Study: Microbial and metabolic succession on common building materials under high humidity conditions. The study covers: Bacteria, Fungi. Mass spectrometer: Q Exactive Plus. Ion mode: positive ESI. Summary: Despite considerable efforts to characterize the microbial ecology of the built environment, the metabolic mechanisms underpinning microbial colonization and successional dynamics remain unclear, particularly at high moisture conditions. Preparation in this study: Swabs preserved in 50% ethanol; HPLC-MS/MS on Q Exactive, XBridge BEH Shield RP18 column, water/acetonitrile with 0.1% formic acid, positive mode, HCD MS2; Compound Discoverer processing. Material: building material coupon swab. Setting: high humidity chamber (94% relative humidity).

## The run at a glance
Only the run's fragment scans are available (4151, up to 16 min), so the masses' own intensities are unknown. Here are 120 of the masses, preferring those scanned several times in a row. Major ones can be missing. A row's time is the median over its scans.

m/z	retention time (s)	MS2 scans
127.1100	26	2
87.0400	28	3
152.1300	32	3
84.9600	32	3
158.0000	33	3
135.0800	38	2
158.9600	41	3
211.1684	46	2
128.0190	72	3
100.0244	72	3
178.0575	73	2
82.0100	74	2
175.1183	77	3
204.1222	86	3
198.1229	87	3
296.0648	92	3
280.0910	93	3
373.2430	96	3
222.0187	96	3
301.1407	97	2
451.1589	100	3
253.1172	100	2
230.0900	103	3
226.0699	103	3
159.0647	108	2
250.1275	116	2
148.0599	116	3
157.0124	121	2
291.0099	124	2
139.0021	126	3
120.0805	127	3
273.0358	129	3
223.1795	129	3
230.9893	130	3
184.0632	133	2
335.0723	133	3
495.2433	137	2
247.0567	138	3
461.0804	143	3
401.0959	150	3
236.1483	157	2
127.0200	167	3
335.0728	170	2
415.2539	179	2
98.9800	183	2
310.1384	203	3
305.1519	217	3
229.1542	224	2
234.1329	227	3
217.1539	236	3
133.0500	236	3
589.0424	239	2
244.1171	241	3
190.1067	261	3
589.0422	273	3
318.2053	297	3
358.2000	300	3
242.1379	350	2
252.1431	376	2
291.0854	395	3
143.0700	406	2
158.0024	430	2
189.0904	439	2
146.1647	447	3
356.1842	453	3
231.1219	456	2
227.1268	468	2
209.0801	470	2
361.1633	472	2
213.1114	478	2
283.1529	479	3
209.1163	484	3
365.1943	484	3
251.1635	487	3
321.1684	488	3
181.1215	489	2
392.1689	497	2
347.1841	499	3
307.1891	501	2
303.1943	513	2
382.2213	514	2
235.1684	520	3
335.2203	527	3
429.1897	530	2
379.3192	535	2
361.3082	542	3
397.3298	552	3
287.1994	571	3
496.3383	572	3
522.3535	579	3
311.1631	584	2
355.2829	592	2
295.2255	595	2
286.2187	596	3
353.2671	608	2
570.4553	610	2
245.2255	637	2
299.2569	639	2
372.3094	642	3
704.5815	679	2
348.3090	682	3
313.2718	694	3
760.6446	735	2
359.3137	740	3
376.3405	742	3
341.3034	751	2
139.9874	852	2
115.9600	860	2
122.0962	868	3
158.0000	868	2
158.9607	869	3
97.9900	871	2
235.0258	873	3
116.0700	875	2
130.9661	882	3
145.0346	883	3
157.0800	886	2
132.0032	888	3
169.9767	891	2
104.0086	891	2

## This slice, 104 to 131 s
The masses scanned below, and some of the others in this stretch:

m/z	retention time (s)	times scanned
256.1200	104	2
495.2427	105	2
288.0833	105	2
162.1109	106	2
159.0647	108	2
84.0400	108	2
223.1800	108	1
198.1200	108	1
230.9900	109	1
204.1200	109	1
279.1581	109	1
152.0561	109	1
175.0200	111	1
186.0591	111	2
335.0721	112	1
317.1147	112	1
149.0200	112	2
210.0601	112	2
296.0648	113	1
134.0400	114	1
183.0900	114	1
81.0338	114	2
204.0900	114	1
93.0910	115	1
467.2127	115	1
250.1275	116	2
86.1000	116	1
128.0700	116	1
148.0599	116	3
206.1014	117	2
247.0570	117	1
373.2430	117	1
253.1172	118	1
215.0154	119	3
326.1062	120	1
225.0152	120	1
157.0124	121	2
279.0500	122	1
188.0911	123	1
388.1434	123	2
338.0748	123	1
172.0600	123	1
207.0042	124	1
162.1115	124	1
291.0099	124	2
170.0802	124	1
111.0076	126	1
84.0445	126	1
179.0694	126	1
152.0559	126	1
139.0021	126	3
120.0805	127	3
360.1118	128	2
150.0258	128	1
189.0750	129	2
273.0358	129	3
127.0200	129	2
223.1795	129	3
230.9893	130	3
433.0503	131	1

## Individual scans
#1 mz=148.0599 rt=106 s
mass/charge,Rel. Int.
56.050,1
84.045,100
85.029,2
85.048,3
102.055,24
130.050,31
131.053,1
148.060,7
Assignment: Putatively glutamic acid (C5H9NO4, [M+H]+): NC(CCC(=O)O)C(=O)O. Compound class: Carboxylic acids and derivatives.
Peak formulas, by exact mass:
- 148.060 C5H10NO4+ precursor
- 130.050 C5H8NO3+ (loss of H2O)
- 102.055 C4H8NO2+ (loss of CH2O2)
- 85.029 C4H5O2+ (loss of CH5NO2)
- 84.045 C4H6NO+ (loss of CH2O2 + H2O)
- 56.050 C3H6N+ (loss of C2H4O4)

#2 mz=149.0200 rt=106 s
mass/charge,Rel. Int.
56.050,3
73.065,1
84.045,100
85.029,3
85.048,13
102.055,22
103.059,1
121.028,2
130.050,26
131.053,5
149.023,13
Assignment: No annotation.

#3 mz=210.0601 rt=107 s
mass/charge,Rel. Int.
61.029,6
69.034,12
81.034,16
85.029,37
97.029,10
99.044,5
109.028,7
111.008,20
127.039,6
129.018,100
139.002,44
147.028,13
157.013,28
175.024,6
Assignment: [M+NH4]+ of C6H8O7, probably Citric acid, O=C(O)CC(O)(CC(=O)O)C(=O)O. Likely class: Carboxylic acids and derivatives.
Structure candidates for C6H8O7 [M+NH4]+, most likely first:
- Citric acid, O=C(O)CC(O)(CC(=O)O)C(=O)O (0.77)
- not listed (0.23)
Peak formulas, by exact mass:
- 175.024 C6H7O6+ (loss of H2O + NH3)
- 157.013 C6H5O5+ (loss of 2 H2O + NH3)
- 147.028 C5H7O5+ (loss of CH5NO2)
- 129.018 C5H5O4+
- 111.008 C5H3O3+
- 99.044 C5H7O2+ (loss of CH5NO5)
- 97.029 C5H5O2+
- 85.029 C4H5O2+ (loss of C2H7NO5)
- 81.034 C5H5O+
- 69.034 C4H5O+ (loss of C2H7NO6)
- 61.029 C2H5O2+ (loss of C4H7NO5)

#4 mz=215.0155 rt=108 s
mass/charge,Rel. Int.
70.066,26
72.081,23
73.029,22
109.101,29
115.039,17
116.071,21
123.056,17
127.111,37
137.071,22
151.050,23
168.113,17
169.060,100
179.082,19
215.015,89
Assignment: Fragments with one fitting formula: 115.039 C5H7O3+, 73.029 C3H5O2+.

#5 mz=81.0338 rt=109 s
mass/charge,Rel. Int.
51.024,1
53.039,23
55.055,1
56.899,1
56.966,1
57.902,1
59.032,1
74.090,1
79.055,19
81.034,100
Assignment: Mass differences fit CO to 53.039. Fragments with one fitting formula: 51.024 C4H3+.

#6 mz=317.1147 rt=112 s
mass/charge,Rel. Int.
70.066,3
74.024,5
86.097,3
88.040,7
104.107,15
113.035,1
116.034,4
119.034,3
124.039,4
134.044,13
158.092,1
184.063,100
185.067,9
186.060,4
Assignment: Fragments with one fitting formula: 104.107 C5H14NO+, 88.040 C3H6NO2+, 74.024 C2H4NO2+. Candidate ion formulas, none certain: C13H21N2O5S+ 0.08.

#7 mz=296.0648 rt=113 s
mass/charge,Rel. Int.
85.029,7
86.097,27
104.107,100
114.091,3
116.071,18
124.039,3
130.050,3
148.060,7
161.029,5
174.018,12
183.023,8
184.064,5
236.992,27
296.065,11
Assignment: [M+K]+ of C8H20NO6P, probably Glycero-3-phosphocholine, C[N+](C)(C)CCOP(=O)([O-])OCC(O)CO. Likely class: Glycerophospholipids.
Structure candidates for C8H20NO6P [M+K]+, most likely first:
- Glycero-3-phosphocholine, C[N+](C)(C)CCOP(=O)([O-])OCC(O)CO (0.81)
- not listed (0.19)
Peak formulas, by exact mass:
- 296.065 C8H20KNO6P+ precursor
- 236.992 C5H11KO6P+ (loss of C3H9N)
- 116.071 C5H10NO2+
- 104.107 C5H14NO+ choline
- 86.097 C5H12N+
- 85.029 C4H5O2+

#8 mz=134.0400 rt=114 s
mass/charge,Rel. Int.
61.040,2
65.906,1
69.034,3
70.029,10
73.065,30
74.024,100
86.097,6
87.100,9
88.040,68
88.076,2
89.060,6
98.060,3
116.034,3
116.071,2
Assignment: Fragments with one fitting formula: 89.060 C4H9O2+, 73.065 C4H9O+, 70.029 C3H4NO+.

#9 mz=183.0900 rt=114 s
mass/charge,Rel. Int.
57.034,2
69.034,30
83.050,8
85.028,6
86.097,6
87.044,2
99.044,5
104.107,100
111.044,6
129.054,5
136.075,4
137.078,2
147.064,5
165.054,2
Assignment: Fragments with one fitting formula: 104.107 C5H14NO+, 86.097 C5H12N+. Possible markers: 104.107 (choline).

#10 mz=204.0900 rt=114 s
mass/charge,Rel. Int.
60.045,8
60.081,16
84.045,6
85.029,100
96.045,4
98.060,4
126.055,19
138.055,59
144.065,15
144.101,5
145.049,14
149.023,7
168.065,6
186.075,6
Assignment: Fragments with one fitting formula: 84.045 C4H6NO+, 60.081 C3H10N+, 60.045 C2H6NO+.

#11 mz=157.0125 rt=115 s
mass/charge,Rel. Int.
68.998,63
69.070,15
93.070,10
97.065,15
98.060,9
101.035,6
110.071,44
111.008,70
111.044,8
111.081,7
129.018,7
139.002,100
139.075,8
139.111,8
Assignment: Composition C6H5O5+; not identified further. Possibly formed in the source.
Peak formulas, by exact mass:
- 129.018 C5H5O4+ (loss of CO)
- 111.008 C5H3O3+ (loss of CH2O2)
- 68.998 C3HO2+ (loss of C3H4O3)

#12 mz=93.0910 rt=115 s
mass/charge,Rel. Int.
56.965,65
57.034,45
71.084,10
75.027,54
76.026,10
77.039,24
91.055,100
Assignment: No confident match or formula.

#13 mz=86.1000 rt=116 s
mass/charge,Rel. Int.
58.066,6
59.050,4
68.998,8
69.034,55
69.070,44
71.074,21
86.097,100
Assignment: Unassigned.

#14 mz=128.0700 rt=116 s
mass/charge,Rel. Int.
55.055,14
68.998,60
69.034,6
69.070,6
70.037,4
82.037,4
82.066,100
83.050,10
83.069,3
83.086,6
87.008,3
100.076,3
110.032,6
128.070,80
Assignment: Likely formula C6H9NO2 ([M+H]+, ion C6H10NO2+).
Peak formulas, by exact mass:
- 128.070 C6H10NO2+ precursor
- 83.050 C5H7O+ (loss of CH3NO)
- 82.066 C5H8N+ (loss of CH2O2)
- 69.070 C5H9+ (loss of CHNO2)
- 69.034 C4H5O+ (loss of C2H5NO)
- 68.998 C3HO2+ (loss of C3H9N)
- 55.055 C4H7+ (loss of C2H3NO2)

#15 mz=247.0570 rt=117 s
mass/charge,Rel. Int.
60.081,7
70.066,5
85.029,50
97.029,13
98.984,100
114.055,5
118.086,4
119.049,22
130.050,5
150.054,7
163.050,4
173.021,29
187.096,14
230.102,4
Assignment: Ion formula probably C8H16KO6+. Another ion of the same compound would help confirm this.
Peak formulas, by exact mass:
- 173.021 C5H10KO4+ (loss of C3H6O2)
- 119.049 C8H7O+
- 98.984 C2H4KO2+ (loss of C6H12O4)
- 97.029 C5H5O2+
- 85.029 C4H5O2+

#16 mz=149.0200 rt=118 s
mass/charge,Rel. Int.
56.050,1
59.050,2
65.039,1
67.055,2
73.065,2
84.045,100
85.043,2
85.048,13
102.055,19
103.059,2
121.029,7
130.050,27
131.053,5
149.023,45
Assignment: No confident match or formula.

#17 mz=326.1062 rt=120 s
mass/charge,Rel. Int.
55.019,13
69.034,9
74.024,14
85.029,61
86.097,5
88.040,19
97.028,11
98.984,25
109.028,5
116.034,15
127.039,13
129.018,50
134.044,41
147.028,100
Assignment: Composition C11H20NO10+; not identified further.
Peak formulas, by exact mass:
- 147.028 C5H7O5+ (loss of C6H13NO5)
- 129.018 C5H5O4+ (loss of C6H15NO6)
- 127.039 C6H7O3+ (loss of C5H13NO7)
- 109.028 C6H5O2+
- 97.028 C5H5O2+
- 85.029 C4H5O2+
- 69.034 C4H5O+
- 55.019 C3H3O+

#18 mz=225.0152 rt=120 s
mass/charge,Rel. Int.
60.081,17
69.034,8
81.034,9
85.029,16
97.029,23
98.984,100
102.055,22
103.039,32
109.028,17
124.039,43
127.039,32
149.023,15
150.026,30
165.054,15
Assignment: Composition C6H10O7P+; not identified further.
Structure candidates, most likely first:
- Glucose 6-phosphate, O=P(O)(O)OCC1OC(O)C(O)C(O)C1O as [M+H-2H2O]+ (0.07)
- O=C1C=CC(C(O)COP(=O)(O)O)O1 as [M+H]+ (0.04)
- not listed (0.89)
Peak formulas, by exact mass:
- 127.039 C6H7O3+ (loss of H3PO4)
- 109.028 C6H5O2+
- 103.039 C4H7O3+ (loss of C2H3O4P)
- 98.984 H4O4P+ (loss of C6H6O3)
- 97.029 C5H5O2+ (loss of CH5O5P)
- 85.029 C4H5O2+ (loss of C2H5O5P)
- 81.034 C5H5O+ (loss of CH5O6P)
- 69.034 C4H5O+ (loss of C2H5O6P)

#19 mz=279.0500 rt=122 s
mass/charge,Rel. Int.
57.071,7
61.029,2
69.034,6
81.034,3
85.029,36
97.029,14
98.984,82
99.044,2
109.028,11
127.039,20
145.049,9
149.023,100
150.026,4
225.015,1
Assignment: Fragments with one fitting formula: 127.039 C6H7O3+, 109.028 C6H5O2+, 97.029 C5H5O2+, 85.029 C4H5O2+, 69.034 C4H5O+, 57.071 C4H9+. Candidate ion formulas, none certain: C8H16NaO7S+ 0.38.

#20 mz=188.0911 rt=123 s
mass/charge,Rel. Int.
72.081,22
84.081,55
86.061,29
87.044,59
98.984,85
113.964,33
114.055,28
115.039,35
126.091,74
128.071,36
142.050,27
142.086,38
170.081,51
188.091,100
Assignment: Likely formula C8H13NO4 ([M+H]+, ion C8H14NO4+).
Peak formulas, by exact mass:
- 188.091 C8H14NO4+ precursor
- 170.081 C8H12NO3+ (loss of H2O)
- 142.086 C7H12NO2+ (loss of CH2O2)
- 142.050 C6H8NO3+ (loss of C2H6O)
- 128.071 C6H10NO2+ (loss of C2H4O2)
- 126.091 C7H12NO+ (loss of CH2O3)
- 115.039 C5H7O3+ (loss of C3H7NO)
- 114.055 C5H8NO2+ (loss of C3H6O2)
- 87.044 C4H7O2+ (loss of C4H7NO2)
- 86.061 C4H8NO+ (loss of C4H6O3)
- 84.081 C5H10N+ (loss of C3H4O4)
- 72.081 C4H10N+ (loss of C4H4O4)

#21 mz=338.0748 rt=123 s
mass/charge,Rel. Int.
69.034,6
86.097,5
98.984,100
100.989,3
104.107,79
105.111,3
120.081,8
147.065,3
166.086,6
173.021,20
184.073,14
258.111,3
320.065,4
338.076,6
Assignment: Likely formula C8H21NO9P2 ([M+H]+, ion C8H22NO9P2+).
Structure candidates, most likely first:
- C[N+](C)(C)CCOP(=O)(O)OP(=O)(O)OCC(O)CO as [M]+ (0.13)
- C[N+](C)(C)CCOP(=O)([O-])OCC(O)COP(=O)(O)O as [M+H]+ (in silico) (0.11)
- not listed (0.76)
Peak formulas, by exact mass:
- 338.076 C8H22NO9P2+ precursor
- 184.073 C5H15NO4P+ (loss of C3H7O5P)
- 173.021 C3H10O6P+ (loss of C5H12NO3P)
- 120.081 C8H10N+
- 104.107 C5H14NO+
- 98.984 H4O4P+
- 86.097 C5H12N+
- 69.034 C4H5O+

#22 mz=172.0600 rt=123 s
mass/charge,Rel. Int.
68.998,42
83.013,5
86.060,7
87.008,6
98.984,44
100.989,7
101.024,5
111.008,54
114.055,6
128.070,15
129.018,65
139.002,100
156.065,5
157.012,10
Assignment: Ion formula probably C7H10NO4+.
Peak formulas, by exact mass:
- 129.018 C5H5O4+ (loss of C2H5N)
- 128.070 C6H10NO2+ (loss of CO2)
- 114.055 C5H8NO2+ (loss of C2H2O2)
- 111.008 C5H3O3+ (loss of C2H7NO)
- 101.024 C4H5O3+ (loss of C3H5NO)
- 87.008 C3H3O3+ (loss of C4H7NO)
- 86.060 C4H8NO+ (loss of C3H2O3)
- 83.013 C4H3O2+ (loss of C3H7NO2)
- 68.998 C3HO2+ (loss of C4H9NO2)

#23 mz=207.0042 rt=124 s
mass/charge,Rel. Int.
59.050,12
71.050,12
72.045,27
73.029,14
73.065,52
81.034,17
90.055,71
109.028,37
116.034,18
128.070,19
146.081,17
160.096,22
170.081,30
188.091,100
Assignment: Ion formula probably C6H8O6P+. Another ion of the same compound would help confirm this. Much of the strong signal is not assigned to this ion.

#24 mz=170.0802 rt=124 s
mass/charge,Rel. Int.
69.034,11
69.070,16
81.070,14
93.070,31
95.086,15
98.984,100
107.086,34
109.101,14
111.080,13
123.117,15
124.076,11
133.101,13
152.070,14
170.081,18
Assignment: Comes out with scan 20, and together they fit one molecule, C8H13NO4, as [M+H]+ there and [M+H-H2O]+ here. That would make the ion C8H12NO3+.

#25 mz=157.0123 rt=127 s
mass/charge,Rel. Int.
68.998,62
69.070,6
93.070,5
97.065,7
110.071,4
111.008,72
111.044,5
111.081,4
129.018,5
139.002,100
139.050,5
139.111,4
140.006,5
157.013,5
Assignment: Composition C6H5O5+; not identified further. Possibly formed in the source.
Peak formulas, by exact mass:
- 157.013 C6H5O5+ precursor
- 129.018 C5H5O4+ (loss of CO)
- 111.008 C5H3O3+ (loss of CH2O2)
- 68.998 C3HO2+ (loss of C3H4O3)

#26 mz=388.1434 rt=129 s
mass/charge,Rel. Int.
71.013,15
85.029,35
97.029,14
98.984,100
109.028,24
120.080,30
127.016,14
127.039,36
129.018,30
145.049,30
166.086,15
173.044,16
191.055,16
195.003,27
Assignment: Composition C13H26NO12+; not identified further.
Peak formulas, by exact mass:
- 191.055 C7H11O6+ (loss of C6H15NO6)
- 173.044 C7H9O5+
- 166.086 C9H12NO2+
- 145.049 C6H9O4+
- 129.018 C5H5O4+
- 127.039 C6H7O3+
- 109.028 C6H5O2+
- 97.029 C5H5O2+
- 85.029 C4H5O2+
- 71.013 C3H3O2+

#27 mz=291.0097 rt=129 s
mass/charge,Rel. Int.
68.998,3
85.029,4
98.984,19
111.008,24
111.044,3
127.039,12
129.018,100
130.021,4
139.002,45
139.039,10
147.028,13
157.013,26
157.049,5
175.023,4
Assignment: Likely formula C6H11O11P ([M+H]+, ion C6H12O11P+).
Peak formulas, by exact mass:
- 157.013 C6H5O5+
- 147.028 C5H7O5+ (loss of CH5O6P)
- 129.018 C5H5O4+
- 127.039 C6H7O3+
- 111.008 C5H3O3+
- 98.984 H4O4P+ (loss of C6H8O7)

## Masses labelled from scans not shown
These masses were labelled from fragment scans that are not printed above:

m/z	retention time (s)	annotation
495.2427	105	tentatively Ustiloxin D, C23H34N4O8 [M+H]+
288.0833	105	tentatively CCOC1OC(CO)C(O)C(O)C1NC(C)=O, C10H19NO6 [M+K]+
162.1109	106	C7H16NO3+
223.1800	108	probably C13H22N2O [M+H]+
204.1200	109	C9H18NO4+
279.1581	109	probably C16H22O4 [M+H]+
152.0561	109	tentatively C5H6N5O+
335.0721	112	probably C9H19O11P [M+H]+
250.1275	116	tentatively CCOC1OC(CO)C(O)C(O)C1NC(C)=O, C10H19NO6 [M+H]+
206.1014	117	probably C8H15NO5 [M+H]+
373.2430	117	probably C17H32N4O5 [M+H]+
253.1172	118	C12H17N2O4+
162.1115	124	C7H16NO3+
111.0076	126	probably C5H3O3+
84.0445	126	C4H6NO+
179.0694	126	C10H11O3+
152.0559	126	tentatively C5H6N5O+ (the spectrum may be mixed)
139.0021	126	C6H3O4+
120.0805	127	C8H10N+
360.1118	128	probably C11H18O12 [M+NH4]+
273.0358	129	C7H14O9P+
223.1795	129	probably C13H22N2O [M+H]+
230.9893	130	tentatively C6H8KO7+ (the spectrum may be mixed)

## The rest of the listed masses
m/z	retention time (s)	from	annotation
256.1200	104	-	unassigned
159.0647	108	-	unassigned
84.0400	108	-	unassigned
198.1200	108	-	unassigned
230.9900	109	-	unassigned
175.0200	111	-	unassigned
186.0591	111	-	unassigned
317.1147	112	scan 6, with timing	probably [M+K]+ of the molecule that gives 279.1581 (C16H22O4)
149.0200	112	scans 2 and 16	unassigned
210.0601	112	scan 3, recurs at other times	likely Citric acid, C6H8O7 [M+NH4]+ (perhaps background, or a peak's tail)
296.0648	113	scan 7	likely Glycero-3-phosphocholine, C8H20NO6P [M+K]+
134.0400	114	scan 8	unassigned
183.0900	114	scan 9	unassigned
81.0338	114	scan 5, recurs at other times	unassigned (perhaps background, or a peak's tail)
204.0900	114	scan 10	unassigned
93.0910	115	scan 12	unassigned
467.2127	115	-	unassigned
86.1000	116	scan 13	unassigned
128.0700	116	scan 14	probably C6H9NO2 [M+H]+
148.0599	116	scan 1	putatively glutamic acid, C5H9NO4 [M+H]+
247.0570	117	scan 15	tentatively C8H16KO6+
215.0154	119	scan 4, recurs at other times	unassigned (perhaps background, or a peak's tail)
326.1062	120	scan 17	C11H20NO10+
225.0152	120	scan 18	C6H10O7P+
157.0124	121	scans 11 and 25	C6H5O5+
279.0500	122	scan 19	unassigned
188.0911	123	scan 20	probably C8H13NO4 [M+H]+
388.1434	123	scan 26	C13H26NO12+
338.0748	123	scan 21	probably C8H21NO9P2 [M+H]+
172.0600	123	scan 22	tentatively C7H10NO4+
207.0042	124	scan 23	tentatively C6H8O6P+ (the spectrum may be mixed)
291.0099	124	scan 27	probably C6H11O11P [M+H]+
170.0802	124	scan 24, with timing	probably [M+H-H2O]+ of the molecule that gives 188.0911 (C8H13NO4)
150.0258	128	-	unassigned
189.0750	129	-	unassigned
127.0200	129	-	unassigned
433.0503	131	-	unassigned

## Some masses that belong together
- At 109 s, 2 masses probably come from one molecule, C16H22O4: 279.1581 [M+H]+ and 317.1147 [M+K]+.
- At 123 s, 2 masses probably come from one molecule, C8H13NO4: 188.0911 [M+H]+ and 170.0802 [M+H-H2O]+.